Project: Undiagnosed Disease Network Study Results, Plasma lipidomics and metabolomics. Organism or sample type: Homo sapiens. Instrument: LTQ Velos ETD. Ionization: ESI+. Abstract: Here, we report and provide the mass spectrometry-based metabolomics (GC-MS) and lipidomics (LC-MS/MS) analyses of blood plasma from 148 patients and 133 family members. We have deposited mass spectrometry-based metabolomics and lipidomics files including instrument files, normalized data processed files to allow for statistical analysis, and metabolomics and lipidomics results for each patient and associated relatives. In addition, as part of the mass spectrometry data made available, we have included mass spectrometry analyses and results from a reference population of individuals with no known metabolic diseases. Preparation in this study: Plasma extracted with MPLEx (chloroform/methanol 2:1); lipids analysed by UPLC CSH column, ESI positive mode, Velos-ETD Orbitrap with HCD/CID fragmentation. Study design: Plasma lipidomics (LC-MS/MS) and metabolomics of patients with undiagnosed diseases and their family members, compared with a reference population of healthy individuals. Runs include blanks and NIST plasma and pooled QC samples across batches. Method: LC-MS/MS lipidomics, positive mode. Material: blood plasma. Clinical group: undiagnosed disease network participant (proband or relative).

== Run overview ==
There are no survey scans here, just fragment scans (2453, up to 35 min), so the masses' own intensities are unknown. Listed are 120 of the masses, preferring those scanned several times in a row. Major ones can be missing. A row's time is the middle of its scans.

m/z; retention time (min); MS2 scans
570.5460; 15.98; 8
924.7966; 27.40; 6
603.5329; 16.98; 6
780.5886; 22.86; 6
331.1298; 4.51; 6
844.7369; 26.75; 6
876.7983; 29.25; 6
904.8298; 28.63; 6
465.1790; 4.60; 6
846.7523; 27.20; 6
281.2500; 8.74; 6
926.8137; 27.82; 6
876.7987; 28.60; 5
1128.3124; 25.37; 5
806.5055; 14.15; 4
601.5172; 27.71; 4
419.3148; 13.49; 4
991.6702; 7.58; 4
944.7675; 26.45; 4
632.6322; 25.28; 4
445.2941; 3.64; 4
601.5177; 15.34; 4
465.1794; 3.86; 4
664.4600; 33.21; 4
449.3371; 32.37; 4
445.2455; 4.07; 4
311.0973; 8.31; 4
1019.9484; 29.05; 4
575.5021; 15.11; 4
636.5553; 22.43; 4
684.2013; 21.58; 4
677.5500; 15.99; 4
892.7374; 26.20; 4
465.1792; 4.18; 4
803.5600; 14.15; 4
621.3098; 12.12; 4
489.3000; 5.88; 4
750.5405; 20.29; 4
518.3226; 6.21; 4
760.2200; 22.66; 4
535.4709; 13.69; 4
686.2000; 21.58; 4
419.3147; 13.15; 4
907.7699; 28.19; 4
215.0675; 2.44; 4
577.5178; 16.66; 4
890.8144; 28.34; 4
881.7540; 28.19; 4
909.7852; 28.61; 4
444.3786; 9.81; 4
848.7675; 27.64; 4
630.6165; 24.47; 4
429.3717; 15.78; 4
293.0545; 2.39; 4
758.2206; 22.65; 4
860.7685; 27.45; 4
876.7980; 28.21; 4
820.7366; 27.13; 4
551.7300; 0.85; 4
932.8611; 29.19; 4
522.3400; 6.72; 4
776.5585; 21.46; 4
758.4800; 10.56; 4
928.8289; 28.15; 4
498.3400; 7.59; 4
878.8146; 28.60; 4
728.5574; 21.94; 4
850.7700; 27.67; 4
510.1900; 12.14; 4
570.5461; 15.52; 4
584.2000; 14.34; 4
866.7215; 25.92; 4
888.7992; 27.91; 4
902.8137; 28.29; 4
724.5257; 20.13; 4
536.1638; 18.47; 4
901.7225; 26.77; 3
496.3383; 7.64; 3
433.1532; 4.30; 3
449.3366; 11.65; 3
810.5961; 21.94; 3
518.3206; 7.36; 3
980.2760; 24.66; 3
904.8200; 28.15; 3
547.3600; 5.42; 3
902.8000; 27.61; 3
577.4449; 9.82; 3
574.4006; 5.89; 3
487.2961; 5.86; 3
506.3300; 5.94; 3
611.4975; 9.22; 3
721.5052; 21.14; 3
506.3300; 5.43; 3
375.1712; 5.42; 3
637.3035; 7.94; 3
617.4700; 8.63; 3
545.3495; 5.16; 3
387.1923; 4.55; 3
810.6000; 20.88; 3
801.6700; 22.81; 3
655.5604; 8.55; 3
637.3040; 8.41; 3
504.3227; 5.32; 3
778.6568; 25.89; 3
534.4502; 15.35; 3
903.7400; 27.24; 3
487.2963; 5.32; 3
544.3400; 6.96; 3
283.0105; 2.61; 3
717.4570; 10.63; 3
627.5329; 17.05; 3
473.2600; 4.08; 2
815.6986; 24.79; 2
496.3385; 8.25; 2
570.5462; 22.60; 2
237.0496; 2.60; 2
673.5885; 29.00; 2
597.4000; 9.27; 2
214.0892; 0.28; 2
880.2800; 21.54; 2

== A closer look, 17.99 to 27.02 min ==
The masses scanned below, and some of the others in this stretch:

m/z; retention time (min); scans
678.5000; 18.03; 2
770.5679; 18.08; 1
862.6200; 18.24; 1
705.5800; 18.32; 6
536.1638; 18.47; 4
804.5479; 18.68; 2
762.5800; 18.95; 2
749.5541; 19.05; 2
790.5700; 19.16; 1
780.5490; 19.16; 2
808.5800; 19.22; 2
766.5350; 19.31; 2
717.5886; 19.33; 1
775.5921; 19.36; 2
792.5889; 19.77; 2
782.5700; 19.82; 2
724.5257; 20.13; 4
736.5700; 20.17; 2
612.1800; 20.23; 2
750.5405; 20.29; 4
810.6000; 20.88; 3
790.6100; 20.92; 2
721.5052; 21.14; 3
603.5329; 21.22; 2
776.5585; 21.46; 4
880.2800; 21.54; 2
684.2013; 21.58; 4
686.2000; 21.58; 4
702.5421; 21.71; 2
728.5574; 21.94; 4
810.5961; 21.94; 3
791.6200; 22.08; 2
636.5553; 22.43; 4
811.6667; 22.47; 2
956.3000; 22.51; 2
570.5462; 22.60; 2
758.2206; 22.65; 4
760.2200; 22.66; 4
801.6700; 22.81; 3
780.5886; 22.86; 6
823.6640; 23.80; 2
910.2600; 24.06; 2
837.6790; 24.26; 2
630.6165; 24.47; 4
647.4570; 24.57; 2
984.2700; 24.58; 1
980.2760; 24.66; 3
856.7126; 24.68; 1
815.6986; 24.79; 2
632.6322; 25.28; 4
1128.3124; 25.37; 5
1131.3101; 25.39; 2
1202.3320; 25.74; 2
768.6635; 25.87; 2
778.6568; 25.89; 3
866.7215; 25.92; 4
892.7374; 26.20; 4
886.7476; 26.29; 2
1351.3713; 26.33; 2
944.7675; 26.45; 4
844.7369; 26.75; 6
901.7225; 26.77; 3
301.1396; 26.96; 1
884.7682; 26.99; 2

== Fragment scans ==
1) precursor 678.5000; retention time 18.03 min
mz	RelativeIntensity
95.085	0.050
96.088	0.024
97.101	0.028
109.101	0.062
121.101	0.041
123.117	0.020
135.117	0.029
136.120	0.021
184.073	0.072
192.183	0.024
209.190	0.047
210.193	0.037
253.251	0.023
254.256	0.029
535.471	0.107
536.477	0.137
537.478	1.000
Ion formula probably C44H69ClNO2+. This scan alone may not settle the call.

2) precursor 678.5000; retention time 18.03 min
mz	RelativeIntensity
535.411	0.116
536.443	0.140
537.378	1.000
Ion formula probably C44H69ClNO2+. This scan alone may not settle the call.

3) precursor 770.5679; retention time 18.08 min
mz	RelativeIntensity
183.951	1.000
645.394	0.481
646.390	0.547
Ion formula probably C43H81NO8P+. Much of the strong signal is not assigned to this ion.

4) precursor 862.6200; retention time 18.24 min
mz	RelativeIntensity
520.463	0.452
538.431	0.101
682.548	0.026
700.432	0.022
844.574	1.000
Ion formula probably C46H88NO13+. This scan alone may not settle the call. Much of the strong signal is not assigned to this ion.

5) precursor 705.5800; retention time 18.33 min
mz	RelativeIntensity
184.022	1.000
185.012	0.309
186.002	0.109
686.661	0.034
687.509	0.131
Ion formula probably C40H82O7P+. This scan alone may not settle the call. Much of the strong signal is not assigned to this ion.

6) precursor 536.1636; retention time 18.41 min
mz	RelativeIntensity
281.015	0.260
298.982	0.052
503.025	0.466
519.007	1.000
Reads as siloxane background ion. This scan alone may not settle the call.

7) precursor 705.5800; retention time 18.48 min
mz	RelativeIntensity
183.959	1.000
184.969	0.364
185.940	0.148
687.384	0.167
Ion formula probably C40H82O7P+. This scan alone may not settle the call. Much of the strong signal is not assigned to this ion.

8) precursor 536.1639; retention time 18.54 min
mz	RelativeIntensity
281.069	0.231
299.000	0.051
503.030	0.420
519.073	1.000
Reads as siloxane background ion. This scan alone may not settle the call.

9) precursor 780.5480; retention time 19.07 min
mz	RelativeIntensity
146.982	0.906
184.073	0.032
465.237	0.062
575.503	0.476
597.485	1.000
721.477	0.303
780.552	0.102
Ion C42H80NNaO8P+, likely [M+Na]+ of C42H80NO8P; structure open.
Assigned peaks: m/z 780.552 C42H80NNaO8P+ precursor; m/z 721.477 C39H71NaO8P+; m/z 575.503 C37H67O4+; m/z 465.237 C23H39NaO6P+; m/z 146.982 C2H5NaO4P+

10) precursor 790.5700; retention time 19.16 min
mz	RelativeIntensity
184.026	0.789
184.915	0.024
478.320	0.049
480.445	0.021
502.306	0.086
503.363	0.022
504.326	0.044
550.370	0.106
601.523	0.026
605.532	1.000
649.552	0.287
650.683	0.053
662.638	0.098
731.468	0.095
Ion formula probably C46H81NO7P+. This scan alone may not settle the call.

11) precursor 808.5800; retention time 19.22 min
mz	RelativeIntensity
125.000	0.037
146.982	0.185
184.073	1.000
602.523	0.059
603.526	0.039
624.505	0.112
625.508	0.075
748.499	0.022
Tentatively the lipid PC 38:5 (C46H82NO8P, [M+H]+).
Assigned peaks: m/z 184.073 C5H15NO4P+

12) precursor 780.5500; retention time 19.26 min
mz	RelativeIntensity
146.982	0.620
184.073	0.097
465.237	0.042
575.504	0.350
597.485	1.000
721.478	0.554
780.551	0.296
Ion C42H80NNaO8P+, likely [M+Na]+ of C42H80NO8P; structure open. Class: Glycerophospholipids.
Assigned peaks: m/z 780.551 C42H80NNaO8P+ precursor; m/z 721.478 C39H71NaO8P+; m/z 575.504 C37H67O4+; m/z 465.237 C23H39NaO6P+; m/z 146.982 C2H5NaO4P+

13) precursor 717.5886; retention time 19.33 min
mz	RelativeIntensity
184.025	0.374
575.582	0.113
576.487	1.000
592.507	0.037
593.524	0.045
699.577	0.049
Tentatively the lipid PE-Cer 38:1;O2 (C40H81N2O6P, [M+H]+).
Assigned peaks: m/z 699.577 C40H80N2O5P+

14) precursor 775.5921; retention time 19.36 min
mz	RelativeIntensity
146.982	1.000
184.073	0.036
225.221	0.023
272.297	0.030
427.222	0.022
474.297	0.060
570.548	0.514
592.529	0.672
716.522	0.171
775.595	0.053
Ion formula probably C42H84N2O8P+. This scan alone may not settle the call.
Assigned peaks: m/z 775.595 C42H84N2O8P+ precursor; m/z 716.522 C39H75NO8P+; m/z 592.529 C37H70NO4+; m/z 474.297 C24H45NO6P+

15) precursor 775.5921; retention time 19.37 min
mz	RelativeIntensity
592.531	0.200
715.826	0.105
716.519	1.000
Probably PC 34:2, C42H80NO8P, as [M+NH4]+. This scan alone may not settle the call.
Assigned peaks: m/z 716.519 C39H75NO8P+

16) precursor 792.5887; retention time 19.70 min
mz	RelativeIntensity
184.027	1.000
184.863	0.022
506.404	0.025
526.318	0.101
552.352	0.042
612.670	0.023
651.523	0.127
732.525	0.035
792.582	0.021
Ion formula probably C46H83NO7P+.
Assigned peaks: m/z 792.582 C46H83NO7P+ precursor; m/z 184.027 C8H9O3P+•

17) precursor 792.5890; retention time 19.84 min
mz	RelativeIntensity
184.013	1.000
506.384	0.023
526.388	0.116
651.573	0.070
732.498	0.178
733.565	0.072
Ion formula probably C46H83NO7P+. This scan alone may not settle the call.
Assigned peaks: m/z 651.573 C44H75O3+; m/z 526.388 C33H52NO4+

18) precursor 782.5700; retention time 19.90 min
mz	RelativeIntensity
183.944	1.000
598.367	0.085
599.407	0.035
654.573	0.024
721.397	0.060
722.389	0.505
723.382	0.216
Ion formula probably C44H81NO8P+. This scan alone may not settle the call. Much of the strong signal is not assigned to this ion.

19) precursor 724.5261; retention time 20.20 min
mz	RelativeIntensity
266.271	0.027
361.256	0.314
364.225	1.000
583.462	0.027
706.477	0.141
Ion formula probably C41H75NO7P+. Class: Glycerophospholipids. This scan alone may not settle the call.
Assigned peaks: m/z 364.225 C17H35NO5P+

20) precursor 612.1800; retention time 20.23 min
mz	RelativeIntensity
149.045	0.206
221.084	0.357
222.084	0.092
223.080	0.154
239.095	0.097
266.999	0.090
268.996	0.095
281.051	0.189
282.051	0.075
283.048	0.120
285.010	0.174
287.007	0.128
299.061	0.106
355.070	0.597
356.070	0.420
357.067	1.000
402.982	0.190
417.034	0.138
Low-mass fragments fit 149.045 C5H9O5+. No confident formula. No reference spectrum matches.

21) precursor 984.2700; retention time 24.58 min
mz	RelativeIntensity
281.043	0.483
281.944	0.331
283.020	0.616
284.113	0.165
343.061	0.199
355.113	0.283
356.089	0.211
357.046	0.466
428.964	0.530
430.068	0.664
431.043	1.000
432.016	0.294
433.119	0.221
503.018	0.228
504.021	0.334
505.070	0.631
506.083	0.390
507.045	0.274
Reads as siloxane background ion. This scan alone may not settle the call.

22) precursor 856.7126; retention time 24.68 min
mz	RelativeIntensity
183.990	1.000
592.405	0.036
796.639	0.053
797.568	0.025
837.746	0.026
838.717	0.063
Ion formula probably C50H99NO7P+. This scan alone may not settle the call. Much of the strong signal is not assigned to this ion.

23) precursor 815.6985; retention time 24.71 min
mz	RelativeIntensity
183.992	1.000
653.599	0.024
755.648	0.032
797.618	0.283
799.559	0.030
Probably SM 42:1;O2, C47H95N2O6P, as [M+H]+. This scan alone may not settle the call.
Assigned peaks: m/z 183.992 C7H5O4P+•

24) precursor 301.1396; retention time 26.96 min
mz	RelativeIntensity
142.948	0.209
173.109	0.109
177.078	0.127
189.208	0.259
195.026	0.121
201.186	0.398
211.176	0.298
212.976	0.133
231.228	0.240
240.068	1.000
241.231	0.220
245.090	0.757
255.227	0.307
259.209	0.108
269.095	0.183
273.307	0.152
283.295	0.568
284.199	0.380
Ion formula probably C16H22NaO4+. This ion alone may not settle the call.

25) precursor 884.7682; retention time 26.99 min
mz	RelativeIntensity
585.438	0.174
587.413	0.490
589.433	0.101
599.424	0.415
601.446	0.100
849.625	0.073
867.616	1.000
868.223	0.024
Ion formula probably C56H102NO6+. Much of the strong signal is not assigned to this ion.

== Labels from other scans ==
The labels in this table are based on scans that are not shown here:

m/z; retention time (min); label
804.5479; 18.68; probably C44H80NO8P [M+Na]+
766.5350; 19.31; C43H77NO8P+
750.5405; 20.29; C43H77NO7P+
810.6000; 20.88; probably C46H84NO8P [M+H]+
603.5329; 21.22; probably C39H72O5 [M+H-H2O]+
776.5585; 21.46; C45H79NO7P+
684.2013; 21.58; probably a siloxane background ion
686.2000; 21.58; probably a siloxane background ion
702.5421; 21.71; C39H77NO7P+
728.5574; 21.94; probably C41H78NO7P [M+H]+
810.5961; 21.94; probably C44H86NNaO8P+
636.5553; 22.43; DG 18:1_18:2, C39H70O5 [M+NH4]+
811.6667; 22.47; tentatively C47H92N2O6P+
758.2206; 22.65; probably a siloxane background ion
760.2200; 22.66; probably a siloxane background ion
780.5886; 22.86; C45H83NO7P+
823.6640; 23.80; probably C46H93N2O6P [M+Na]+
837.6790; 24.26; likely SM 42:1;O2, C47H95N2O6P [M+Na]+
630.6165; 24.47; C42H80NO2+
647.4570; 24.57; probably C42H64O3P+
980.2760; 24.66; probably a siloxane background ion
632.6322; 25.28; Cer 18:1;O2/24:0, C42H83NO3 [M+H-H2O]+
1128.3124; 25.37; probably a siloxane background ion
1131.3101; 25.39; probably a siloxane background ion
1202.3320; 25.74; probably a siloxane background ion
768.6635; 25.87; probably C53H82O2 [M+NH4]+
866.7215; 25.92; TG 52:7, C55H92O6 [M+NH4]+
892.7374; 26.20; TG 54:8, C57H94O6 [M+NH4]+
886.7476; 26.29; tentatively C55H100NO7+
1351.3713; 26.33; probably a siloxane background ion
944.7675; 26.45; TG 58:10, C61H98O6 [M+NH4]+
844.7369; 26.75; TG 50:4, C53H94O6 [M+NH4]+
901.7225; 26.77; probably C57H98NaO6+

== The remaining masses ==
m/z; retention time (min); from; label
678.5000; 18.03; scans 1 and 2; tentatively C44H69ClNO2+
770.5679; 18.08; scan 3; tentatively C43H81NO8P+ (the spectrum may be mixed)
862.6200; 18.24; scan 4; tentatively C46H88NO13+ (the spectrum may be mixed)
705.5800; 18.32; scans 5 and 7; tentatively C40H82O7P+ (the spectrum may be mixed)
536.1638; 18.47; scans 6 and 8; probably a siloxane background ion
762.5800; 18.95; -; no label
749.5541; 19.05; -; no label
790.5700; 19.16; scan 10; tentatively C46H81NO7P+
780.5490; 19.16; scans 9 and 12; probably C42H80NO8P [M+Na]+
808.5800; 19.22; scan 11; tentatively PC 38:5, C46H82NO8P [M+H]+
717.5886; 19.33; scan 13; tentatively PE-Cer 38:1;O2, C40H81N2O6P [M+H]+
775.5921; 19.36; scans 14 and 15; likely PC 34:2, C42H80NO8P [M+NH4]+
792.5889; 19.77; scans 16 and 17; tentatively C46H83NO7P+
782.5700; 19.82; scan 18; tentatively C44H81NO8P+ (the spectrum may be mixed)
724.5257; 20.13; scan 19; tentatively C41H75NO7P+
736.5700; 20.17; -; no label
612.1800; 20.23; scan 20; no label
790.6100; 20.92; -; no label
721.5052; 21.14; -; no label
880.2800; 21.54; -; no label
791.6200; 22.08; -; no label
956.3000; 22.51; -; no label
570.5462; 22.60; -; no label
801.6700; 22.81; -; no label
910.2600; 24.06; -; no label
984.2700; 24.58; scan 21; probably a siloxane background ion
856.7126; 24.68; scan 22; tentatively C50H99NO7P+ (the spectrum may be mixed)
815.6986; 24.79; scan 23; likely SM 42:1;O2, C47H95N2O6P [M+H]+
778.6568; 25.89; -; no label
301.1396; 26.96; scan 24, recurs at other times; tentatively C16H22NaO4+ (perhaps background, or a peak's tail)
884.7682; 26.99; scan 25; tentatively C56H102NO6+ (the spectrum may be mixed)